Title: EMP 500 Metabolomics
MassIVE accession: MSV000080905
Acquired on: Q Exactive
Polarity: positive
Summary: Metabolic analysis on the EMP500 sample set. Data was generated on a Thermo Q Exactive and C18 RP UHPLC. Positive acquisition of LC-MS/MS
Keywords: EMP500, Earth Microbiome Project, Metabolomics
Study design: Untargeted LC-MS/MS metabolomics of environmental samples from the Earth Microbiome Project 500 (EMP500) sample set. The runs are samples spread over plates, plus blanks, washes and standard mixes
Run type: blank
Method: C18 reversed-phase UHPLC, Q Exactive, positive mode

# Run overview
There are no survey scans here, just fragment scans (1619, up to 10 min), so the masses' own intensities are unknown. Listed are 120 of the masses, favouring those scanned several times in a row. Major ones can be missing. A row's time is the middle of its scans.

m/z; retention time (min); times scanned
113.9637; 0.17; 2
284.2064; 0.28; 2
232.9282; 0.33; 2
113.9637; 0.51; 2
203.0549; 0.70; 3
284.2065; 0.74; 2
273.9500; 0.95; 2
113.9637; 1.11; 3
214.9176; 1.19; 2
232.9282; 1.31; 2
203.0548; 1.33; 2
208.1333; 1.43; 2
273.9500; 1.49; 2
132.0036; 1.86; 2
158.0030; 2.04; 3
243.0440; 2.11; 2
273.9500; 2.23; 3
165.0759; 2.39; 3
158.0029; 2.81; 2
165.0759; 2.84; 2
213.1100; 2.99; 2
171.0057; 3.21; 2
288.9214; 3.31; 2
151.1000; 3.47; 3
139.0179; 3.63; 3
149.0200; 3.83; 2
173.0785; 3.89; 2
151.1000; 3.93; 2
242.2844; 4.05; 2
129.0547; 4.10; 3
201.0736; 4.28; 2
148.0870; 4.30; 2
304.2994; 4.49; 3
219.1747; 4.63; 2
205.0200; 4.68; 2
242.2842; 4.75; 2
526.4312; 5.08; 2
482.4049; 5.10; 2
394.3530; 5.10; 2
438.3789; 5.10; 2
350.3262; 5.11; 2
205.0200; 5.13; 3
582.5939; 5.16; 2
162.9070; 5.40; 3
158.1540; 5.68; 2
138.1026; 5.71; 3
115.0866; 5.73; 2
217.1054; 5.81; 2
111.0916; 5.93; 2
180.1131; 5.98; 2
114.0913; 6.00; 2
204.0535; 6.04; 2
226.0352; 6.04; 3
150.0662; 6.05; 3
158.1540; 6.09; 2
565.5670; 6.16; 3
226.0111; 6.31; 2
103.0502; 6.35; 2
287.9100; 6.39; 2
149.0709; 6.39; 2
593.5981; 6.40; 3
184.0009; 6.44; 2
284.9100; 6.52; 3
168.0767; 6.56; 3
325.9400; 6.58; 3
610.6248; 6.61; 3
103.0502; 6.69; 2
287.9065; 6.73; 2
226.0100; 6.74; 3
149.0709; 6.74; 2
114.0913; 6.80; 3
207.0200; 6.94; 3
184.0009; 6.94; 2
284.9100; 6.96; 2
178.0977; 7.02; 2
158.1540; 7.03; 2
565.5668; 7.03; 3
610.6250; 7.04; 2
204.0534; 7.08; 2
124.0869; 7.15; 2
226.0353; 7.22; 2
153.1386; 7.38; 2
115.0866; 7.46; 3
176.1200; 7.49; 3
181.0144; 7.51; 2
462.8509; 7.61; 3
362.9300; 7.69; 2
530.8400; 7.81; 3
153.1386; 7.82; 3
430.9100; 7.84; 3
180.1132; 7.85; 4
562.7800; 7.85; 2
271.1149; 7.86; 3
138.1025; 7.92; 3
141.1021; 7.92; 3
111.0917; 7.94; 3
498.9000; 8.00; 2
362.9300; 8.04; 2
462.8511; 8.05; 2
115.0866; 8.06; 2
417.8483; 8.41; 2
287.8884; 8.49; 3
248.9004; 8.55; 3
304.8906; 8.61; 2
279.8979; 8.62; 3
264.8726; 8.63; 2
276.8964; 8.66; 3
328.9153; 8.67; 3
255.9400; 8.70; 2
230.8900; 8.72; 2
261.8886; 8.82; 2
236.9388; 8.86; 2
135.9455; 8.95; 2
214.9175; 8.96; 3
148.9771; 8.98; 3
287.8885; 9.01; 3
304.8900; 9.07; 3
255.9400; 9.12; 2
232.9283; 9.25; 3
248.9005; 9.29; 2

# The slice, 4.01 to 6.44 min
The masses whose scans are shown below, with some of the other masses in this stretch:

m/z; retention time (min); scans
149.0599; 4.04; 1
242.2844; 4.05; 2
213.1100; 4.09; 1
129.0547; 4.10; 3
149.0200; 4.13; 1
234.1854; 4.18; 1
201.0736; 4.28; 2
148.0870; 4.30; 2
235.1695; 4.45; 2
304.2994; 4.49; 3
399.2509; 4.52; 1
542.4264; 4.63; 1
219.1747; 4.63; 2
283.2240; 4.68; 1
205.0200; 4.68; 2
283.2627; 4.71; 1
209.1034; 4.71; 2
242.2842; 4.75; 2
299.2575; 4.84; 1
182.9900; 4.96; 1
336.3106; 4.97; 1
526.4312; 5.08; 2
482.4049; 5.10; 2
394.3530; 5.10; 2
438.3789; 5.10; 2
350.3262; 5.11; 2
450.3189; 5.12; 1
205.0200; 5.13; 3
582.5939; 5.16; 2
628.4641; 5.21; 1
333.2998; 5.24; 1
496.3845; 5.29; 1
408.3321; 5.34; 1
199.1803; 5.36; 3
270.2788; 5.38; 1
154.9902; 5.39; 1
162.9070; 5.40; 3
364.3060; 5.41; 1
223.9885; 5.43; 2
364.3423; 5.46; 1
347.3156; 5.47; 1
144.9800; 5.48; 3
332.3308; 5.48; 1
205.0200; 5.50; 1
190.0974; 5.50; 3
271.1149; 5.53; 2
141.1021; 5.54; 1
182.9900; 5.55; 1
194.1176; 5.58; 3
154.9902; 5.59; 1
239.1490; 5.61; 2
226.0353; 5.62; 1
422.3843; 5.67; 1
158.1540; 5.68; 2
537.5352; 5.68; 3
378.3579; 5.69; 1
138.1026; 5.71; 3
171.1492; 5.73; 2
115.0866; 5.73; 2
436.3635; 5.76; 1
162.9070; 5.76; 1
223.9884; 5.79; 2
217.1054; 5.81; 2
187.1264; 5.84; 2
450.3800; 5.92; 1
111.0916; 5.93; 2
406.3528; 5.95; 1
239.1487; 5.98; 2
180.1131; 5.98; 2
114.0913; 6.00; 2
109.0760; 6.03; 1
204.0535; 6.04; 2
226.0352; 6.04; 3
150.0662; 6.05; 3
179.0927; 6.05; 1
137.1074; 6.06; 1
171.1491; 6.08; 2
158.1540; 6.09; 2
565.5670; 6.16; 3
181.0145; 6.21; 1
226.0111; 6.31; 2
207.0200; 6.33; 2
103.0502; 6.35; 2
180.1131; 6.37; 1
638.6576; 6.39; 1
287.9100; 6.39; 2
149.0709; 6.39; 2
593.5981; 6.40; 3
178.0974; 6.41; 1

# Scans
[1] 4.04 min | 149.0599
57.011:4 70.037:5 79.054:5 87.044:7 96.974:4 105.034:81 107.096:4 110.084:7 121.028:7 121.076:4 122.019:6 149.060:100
Likely formula C9H8O2 ([M+H]+, ion C9H9O2+). Estimated probability 0.97.
Fragment ions:
149.060 precursor
121.028 C7H5O2+ (C2H4 lost)
105.034 C7H5O+ (C2H4O lost)
79.054 C6H7+ (C3H2O2 lost)
Structure candidates for C9H8O2 [M+H]+, most likely first:
Vinyl benzoate, C=COC(=O)c1ccccc1, p=43%
2,4-benzodioxepine, C1=c2ccccc2=COCO1, p=5%
other, p=52%

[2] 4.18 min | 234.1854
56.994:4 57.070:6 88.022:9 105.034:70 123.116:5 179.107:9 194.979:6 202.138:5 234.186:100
Ion formula C15H24NO+; adduct and structure open. Estimated probability 1.00. Class: Benzene and substituted derivatives.
Fragment ions:
234.186 precursor
105.034 C7H5O+
57.070 C4H9+

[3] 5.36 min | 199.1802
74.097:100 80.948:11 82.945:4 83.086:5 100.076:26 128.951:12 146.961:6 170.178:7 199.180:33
Likely formula C11H22N2O ([M+H]+, ion C11H23N2O+). Estimated probability 0.82.
Fragment ions:
199.180 precursor
100.076 C5H10NO+ (C6H13N lost)
83.086 C6H11+
74.097 C4H12N+
Structure candidates for C11H22N2O [M+H]+, most likely first:
3-cyclohexyl-1,1-diethylurea, CCN(CC)C(=O)NC1CCCCC1, p=36%
other, p=64%

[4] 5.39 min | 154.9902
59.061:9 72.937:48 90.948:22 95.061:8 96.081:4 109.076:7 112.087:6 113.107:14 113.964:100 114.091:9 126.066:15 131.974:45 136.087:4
Probably not a sample metabolite as such: iron adduct ion, FeC4H7N2O+. Estimated probability 0.94.

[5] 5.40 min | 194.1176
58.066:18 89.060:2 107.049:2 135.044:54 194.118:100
Likely formula C11H16NO2 ([M]+, ion C11H16NO2+). Estimated probability 0.88.
Fragment ions:
194.118 precursor
135.044 C8H7O2+ (C3H9N lost)
107.049 C7H7O+ (C4H9NO lost)
58.066 C3H8N+
Structure candidates for C11H16NO2 [M]+, most likely first:
(4-carboxyphenyl)methyl-trimethylazanium, C[N+](C)(C)Cc1ccc(C(=O)O)cc1, p=57%
(3-carboxyphenyl)methyl-trimethylazanium, C[N+](C)(C)Cc1cccc(C(=O)O)c1, p=6%
other, p=37%

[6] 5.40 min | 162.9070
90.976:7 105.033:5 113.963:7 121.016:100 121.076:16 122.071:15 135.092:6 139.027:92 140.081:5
No annotation.

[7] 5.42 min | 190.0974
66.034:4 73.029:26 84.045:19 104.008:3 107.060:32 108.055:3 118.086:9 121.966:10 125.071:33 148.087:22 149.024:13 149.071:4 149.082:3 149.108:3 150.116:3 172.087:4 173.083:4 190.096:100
Neutral losses: H2O to 172.087, C2H2O to 148.087. By mass alone: 108.055 C5H6N3+, 107.060 C6H7N2+, 84.045 C4H6NO+, 66.034 C4H4N+. Commonly read as 84.045 (glutamate or glutamine fragment), though other structures fit.

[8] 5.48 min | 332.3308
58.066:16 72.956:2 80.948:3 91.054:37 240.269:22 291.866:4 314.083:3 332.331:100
[M]+ of C23H42N; probably Benzyl-dimethyl-tetradecylammonium, CCCCCCCCCCCCCC[N+](C)(C)Cc1ccccc1 or a near isomer. Estimated probability 0.85. Class: Benzene and substituted derivatives.
Fragment ions:
332.331 precursor
240.269 C16H34N+ (C7H8 lost)
91.054 C7H7+
58.066 C3H8N+

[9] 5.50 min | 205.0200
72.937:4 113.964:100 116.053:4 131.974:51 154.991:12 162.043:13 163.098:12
Reads as inorganic or metal-containing ion. Estimated probability 0.80.

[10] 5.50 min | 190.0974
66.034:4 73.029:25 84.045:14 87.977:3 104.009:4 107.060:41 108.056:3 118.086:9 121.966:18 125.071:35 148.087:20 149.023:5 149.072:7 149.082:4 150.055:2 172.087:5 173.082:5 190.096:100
Neutral losses: H2O to 172.087, C2H2O to 148.087. By mass alone: 148.087 C8H10N3+, 107.060 C6H7N2+, 84.045 C4H6NO+, 66.034 C4H4N+. Commonly read as 84.045 (glutamate or glutamine fragment), though other structures fit.

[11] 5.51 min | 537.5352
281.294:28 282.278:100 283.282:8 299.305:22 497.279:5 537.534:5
Tentatively N-[2-(hexadecanoylamino)ethyl]hexadecanamide, CCCCCCCCCCCCCCCC(=O)NCCNC(=O)CCCCCCCCCCCCCCC or a related isomer (C34H68N2O2, [M+H]+). Estimated probability 0.68.
Fragment ions:
537.534 precursor
299.305 C18H39N2O+
282.278 C18H36NO+
281.294 C18H37N2+

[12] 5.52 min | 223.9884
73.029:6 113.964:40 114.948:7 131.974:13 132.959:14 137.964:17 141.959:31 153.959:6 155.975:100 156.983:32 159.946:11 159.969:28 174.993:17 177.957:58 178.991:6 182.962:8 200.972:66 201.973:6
Reads as inorganic or metal-containing ion. Estimated probability 0.80.

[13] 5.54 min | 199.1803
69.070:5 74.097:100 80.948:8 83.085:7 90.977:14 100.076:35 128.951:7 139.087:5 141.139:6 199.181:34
Likely formula C11H22N2O ([M+H]+, ion C11H23N2O+). Estimated probability 0.81.
Fragment ions:
199.181 precursor
141.139 C8H17N2+ (C3H6O lost)
100.076 C5H10NO+ (C6H13N lost)
83.085 C6H11+
74.097 C4H12N+
69.070 C5H9+
Structure candidates for C11H22N2O [M+H]+, most likely first:
3-cyclohexyl-1,1-diethylurea, CCN(CC)C(=O)NC1CCCCC1, p=36%
other, p=64%

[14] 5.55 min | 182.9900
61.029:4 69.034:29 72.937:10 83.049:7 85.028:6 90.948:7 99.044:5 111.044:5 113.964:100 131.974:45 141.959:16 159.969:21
Reads as inorganic or metal-containing ion. A better scan would help confirm this. Estimated probability 0.78.

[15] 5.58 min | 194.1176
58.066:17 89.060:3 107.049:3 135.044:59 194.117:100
Likely formula C11H16NO2 ([M]+, ion C11H16NO2+). Estimated probability 0.88.
Fragment ions:
194.117 precursor
135.044 C8H7O2+ (C3H9N lost)
107.049 C7H7O+ (C4H9NO lost)
58.066 C3H8N+
Structure candidates for C11H16NO2 [M]+, most likely first:
(4-carboxyphenyl)methyl-trimethylazanium, C[N+](C)(C)Cc1ccc(C(=O)O)cc1, p=57%
(3-carboxyphenyl)methyl-trimethylazanium, C[N+](C)(C)Cc1cccc(C(=O)O)c1, p=6%
other, p=37%

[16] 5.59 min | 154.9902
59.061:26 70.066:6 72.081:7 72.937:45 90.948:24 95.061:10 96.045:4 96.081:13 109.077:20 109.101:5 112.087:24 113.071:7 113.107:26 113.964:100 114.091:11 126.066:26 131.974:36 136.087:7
Probably not a sample metabolite as such: iron adduct ion, FeC4H7N2O+. Estimated probability 0.93.

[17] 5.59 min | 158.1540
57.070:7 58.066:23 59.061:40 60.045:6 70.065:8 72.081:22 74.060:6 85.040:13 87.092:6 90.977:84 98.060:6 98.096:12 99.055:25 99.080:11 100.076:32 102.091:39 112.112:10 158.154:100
Ion formula C9H20NO+; adduct and structure open.

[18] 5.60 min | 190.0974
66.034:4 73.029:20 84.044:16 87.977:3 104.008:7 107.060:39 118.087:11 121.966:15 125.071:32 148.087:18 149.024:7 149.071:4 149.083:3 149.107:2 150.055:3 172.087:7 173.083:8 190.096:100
Neutral losses: H2O to 172.087, C2H2O to 148.087. By mass alone: 107.060 C6H7N2+, 84.044 C4H6NO+, 66.034 C4H4N+. Commonly read as 84.044 (glutamate or glutamine fragment), though other structures fit.

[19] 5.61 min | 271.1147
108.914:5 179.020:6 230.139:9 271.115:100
Reads as inorganic or metal-containing ion. A better scan would help confirm this. Estimated probability 0.78.

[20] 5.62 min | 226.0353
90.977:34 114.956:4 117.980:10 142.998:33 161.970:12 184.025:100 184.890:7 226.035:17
Reads as inorganic or metal-containing ion. A better scan would help confirm this. Estimated probability 0.78.

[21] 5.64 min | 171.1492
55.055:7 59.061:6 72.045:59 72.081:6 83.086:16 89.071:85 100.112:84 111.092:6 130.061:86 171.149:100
Likely formula C9H18N2O ([M+H]+, ion C9H19N2O+). Estimated probability 0.93.
Fragment ions:
171.149 precursor
111.092 C6H11N2+ (C3H8O lost)
100.112 C6H14N+ (C3H5NO lost)
89.071 C3H9N2O+ (C6H10 lost)
83.086 C6H11+ (C3H8N2O lost)
72.081 C4H10N+ (C5H9NO lost)
72.045 C3H6NO+ (C6H13N lost)
59.061 C2H7N2+
55.055 C4H7+

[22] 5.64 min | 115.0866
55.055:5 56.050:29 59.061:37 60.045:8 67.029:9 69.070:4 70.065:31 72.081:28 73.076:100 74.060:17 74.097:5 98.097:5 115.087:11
Likely formula C5H10N2O ([M+H]+, ion C5H11N2O+). Estimated probability 0.89.
Fragment ions:
115.087 precursor
74.060 C3H8NO+ (C2H3N lost)
73.076 C3H9N2+ (C2H2O lost)
72.081 C4H10N+ (HNCO lost)
70.065 C4H8N+ (CH3NO lost)
67.029 C3H3N2+
60.045 C2H6NO+ (C3H5N lost)
59.061 C2H7N2+ (C3H4O lost)
56.050 C3H6N+ (C2H5NO lost)
55.055 C4H7+ (CH4N2O lost)
Structure candidates for C5H10N2O [M+H]+, most likely first:
N-(1-aminopropylidene)acetamide, CCC(N)=NC(C)=O, p=6%
N-ethanimidoyl-N-methylacetamide, CC(=N)N(C)C(C)=O, p=5%
other, p=89%

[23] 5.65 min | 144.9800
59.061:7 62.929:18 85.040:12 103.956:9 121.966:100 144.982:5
Reads as inorganic or metal-containing ion. A better scan would help confirm this. Estimated probability 0.77.

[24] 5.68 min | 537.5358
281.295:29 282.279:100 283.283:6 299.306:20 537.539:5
Tentatively N-[2-(hexadecanoylamino)ethyl]hexadecanamide, CCCCCCCCCCCCCCCC(=O)NCCNC(=O)CCCCCCCCCCCCCCC or a related isomer (C34H68N2O2, [M+H]+). Estimated probability 0.68.
Fragment ions:
537.539 precursor
299.306 C18H39N2O+
282.279 C18H36NO+
281.295 C18H37N2+

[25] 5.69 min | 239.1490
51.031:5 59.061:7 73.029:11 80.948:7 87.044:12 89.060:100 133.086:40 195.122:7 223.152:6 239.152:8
Likely pentaethylene glycol, OCCOCCOCCOCCOCCO (C10H22O6, [M+H]+). Estimated probability 0.90. Class: Organooxygen compounds.
Fragment ions:
239.152 precursor
195.122 C8H19O5+ (C2H4O lost)
133.086 C6H13O3+ (piece *CCOCCOCCO)
89.060 C4H9O2+ (piece *CCOCCO)
87.044 C4H7O2+
73.029 C3H5O2+
Structure candidates for C10H22O6 [M+H]+, most likely first:
pentaethylene glycol, OCCOCCOCCOCCOCCO, p=90%
other, p=10%

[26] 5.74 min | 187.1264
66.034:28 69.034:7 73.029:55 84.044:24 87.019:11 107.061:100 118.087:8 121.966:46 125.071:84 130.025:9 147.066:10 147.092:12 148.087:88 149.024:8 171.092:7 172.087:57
No confident match or formula.

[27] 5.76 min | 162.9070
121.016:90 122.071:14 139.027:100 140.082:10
No confident match or formula.

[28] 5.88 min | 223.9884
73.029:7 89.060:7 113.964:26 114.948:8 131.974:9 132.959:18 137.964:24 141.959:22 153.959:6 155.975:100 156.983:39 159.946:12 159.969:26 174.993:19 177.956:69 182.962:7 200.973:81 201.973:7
Reads as inorganic or metal-containing ion. Estimated probability 0.80.

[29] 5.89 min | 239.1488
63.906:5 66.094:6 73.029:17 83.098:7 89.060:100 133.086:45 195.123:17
Likely pentaethylene glycol, OCCOCCOCCOCCOCCO (C10H22O6, [M+H]+). Estimated probability 0.86. Class: Organooxygen compounds.
Fragment ions:
195.123 C8H19O5+ (C2H4O lost)
133.086 C6H13O3+ (piece *CCOCCOCCO)
89.060 C4H9O2+ (piece *CCOCCO)
73.029 C3H5O2+
Structure candidates for C10H22O6 [M+H]+, most likely first:
pentaethylene glycol, OCCOCCOCCOCCOCCO, p=86%
other, p=14%

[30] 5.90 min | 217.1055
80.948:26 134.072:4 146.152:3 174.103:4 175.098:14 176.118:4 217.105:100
Reads as inorganic or metal-containing ion. A better scan would help confirm this. Estimated probability 0.74.

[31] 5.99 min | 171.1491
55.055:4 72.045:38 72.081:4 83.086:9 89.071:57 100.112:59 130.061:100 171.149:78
Likely formula C9H18N2O ([M+H]+, ion C9H19N2O+). Estimated probability 0.92.
Fragment ions:
171.149 precursor
100.112 C6H14N+ (C3H5NO lost)
89.071 C3H9N2O+ (C6H10 lost)
83.086 C6H11+ (C3H8N2O lost)
72.081 C4H10N+ (C5H9NO lost)
72.045 C3H6NO+ (C6H13N lost)
55.055 C4H7+

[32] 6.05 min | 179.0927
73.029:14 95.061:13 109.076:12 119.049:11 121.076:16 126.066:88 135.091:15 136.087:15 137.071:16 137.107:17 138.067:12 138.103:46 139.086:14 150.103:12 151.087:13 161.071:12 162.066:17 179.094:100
Ion formula C8H11N4O+; adduct and structure open. Estimated probability 0.94.
Fragment ions:
179.094 precursor
162.066 C8H8N3O+ (NH3 lost)
139.086 C7H11N2O+ (CN2 lost)
138.067 C6H8N3O+ (C2H3N lost)
137.071 C7H9N2O+ (CH2N2 lost)
136.087 C7H10N3+ (HNCO lost)
126.066 C5H8N3O+ (C3H3N lost)
121.076 C7H9N2+ (CH2N2O lost)
109.076 C6H9N2+ (C2H2N2O lost)
95.061 C5H7N2+ (C3H4N2O lost)

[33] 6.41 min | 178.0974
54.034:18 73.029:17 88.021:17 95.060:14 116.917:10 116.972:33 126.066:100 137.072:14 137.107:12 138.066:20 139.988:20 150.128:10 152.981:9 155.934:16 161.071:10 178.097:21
Ion formula C9H12N3O+; adduct and structure open. Estimated probability 0.92.
Fragment ions:
178.097 precursor
161.071 C9H9N2O+ (NH3 lost)
138.066 C6H8N3O+ (C3H4 lost)
137.072 C7H9N2O+ (C2H3N lost)
126.066 C5H8N3O+ (C4H4 lost)
95.060 C5H7N2+ (C4H5NO lost)
54.034 C3H4N+

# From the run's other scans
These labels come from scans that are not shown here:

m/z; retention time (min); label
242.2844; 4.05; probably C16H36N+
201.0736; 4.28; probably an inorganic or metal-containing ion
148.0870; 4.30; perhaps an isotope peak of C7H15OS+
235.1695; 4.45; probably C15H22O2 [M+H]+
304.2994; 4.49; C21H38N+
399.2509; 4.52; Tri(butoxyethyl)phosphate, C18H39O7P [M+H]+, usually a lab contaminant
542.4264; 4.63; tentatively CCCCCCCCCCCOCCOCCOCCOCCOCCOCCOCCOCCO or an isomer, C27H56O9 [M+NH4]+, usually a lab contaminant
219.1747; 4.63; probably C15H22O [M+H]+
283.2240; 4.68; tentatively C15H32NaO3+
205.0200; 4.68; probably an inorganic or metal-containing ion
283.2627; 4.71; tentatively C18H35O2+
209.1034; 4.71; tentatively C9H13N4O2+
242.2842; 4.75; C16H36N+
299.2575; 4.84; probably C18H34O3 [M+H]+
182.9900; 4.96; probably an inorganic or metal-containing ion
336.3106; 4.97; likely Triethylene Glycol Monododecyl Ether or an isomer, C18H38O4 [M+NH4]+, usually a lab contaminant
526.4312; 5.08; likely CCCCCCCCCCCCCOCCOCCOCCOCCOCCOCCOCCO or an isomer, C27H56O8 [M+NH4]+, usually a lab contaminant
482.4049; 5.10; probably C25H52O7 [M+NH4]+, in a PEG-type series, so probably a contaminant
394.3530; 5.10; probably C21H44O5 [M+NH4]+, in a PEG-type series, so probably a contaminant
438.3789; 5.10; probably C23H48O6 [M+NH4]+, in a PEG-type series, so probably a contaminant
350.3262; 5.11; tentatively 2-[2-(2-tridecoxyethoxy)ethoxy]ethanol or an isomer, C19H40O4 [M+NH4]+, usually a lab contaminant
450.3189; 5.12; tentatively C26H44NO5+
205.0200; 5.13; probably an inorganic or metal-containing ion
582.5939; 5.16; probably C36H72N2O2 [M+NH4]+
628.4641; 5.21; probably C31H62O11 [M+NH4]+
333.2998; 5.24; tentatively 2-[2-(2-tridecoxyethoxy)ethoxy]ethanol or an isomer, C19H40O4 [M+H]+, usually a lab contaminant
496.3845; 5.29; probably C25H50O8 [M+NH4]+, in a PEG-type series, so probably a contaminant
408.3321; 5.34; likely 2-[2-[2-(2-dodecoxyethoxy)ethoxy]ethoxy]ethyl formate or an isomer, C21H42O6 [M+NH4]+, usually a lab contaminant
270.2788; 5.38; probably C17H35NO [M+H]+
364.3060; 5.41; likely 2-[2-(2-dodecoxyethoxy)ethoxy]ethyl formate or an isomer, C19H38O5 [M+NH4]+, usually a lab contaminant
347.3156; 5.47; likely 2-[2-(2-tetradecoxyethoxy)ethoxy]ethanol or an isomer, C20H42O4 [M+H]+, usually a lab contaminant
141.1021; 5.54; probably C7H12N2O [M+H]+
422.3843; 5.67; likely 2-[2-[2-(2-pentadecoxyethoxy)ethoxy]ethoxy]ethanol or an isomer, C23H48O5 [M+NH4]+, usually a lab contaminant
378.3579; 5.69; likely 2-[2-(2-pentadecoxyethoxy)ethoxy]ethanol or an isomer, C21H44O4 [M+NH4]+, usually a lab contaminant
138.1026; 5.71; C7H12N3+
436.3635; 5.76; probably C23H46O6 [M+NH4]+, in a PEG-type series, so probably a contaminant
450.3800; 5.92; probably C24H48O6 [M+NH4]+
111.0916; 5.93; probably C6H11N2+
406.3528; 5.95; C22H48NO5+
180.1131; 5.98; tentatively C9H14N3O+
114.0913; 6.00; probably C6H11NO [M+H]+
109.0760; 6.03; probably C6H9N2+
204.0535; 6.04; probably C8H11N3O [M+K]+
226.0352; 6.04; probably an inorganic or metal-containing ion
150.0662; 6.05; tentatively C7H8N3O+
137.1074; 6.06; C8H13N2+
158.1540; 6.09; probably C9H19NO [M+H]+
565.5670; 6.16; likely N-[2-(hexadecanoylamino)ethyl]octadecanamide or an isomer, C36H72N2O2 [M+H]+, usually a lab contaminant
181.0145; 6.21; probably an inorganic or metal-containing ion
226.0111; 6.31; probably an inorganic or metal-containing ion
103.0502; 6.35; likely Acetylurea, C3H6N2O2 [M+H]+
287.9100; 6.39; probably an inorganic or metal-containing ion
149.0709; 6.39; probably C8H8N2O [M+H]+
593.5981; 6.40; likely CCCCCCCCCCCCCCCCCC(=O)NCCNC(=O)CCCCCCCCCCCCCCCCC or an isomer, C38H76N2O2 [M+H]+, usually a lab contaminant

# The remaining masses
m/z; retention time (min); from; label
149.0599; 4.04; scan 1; probably C9H8O2 [M+H]+
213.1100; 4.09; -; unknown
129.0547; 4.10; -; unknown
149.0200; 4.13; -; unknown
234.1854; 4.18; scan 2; C15H24NO+
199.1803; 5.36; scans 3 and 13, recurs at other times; probably C11H22N2O [M+H]+ (perhaps background, or a peak's tail)
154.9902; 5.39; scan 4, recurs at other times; probably an iron adduct ion (perhaps background, or a peak's tail)
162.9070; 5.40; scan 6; unknown
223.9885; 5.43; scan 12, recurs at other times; probably an inorganic or metal-containing ion (perhaps background, or a peak's tail)
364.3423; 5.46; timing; probably [M+NH4]+ of the molecule that gives 347.3156 (likely 2-[2-(2-tetradecoxyethoxy)ethoxy]ethanol or an isomer), usually a lab contaminant
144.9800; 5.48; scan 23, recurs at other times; probably an inorganic or metal-containing ion (perhaps background, or a peak's tail)
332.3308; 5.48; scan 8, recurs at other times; likely Benzyl-dimethyl-tetradecylammonium or an isomer, C23H42N [M]+, usually a lab contaminant (perhaps background, or a peak's tail)
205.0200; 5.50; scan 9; probably an inorganic or metal-containing ion
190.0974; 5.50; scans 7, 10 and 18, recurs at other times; unknown (perhaps background, or a peak's tail)
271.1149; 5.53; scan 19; probably an inorganic or metal-containing ion
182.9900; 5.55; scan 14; probably an inorganic or metal-containing ion
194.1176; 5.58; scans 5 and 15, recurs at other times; probably C11H16NO2 [M]+ (perhaps background, or a peak's tail)
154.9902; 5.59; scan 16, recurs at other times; probably an iron adduct ion (perhaps background, or a peak's tail)
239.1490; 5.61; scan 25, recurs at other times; likely pentaethylene glycol, C10H22O6 [M+H]+, usually a lab contaminant (perhaps background, or a peak's tail)
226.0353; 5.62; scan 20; probably an inorganic or metal-containing ion
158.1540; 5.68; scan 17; probably C9H20NO+
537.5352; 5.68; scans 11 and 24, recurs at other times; tentatively N-[2-(hexadecanoylamino)ethyl]hexadecanamide or an isomer, C34H68N2O2 [M+H]+, usually a lab contaminant (perhaps background, or a peak's tail)
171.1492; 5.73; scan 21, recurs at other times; probably C9H18N2O [M+H]+ (perhaps background, or a peak's tail)
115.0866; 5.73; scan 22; probably C5H10N2O [M+H]+
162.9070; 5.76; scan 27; unknown
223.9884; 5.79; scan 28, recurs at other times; probably an inorganic or metal-containing ion (perhaps background, or a peak's tail)
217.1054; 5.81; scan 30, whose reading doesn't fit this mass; unknown
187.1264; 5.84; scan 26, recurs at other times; unknown (perhaps background, or a peak's tail)
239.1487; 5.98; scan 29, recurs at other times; likely pentaethylene glycol, C10H22O6 [M+H]+, usually a lab contaminant (perhaps background, or a peak's tail)
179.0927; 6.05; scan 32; C8H11N4O+
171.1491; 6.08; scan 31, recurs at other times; probably C9H18N2O [M+H]+ (perhaps background, or a peak's tail)
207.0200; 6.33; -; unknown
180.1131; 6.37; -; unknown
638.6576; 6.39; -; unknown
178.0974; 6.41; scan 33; C9H12N3O+

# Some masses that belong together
- At 5.47 min, 2 masses probably come from one molecule, likely 2-[2-(2-tetradecoxyethoxy)ethoxy]ethanol or an isomer (C20H42O4), usually a lab contaminant: 347.3156 [M+H]+ and 364.3423 [M+NH4]+.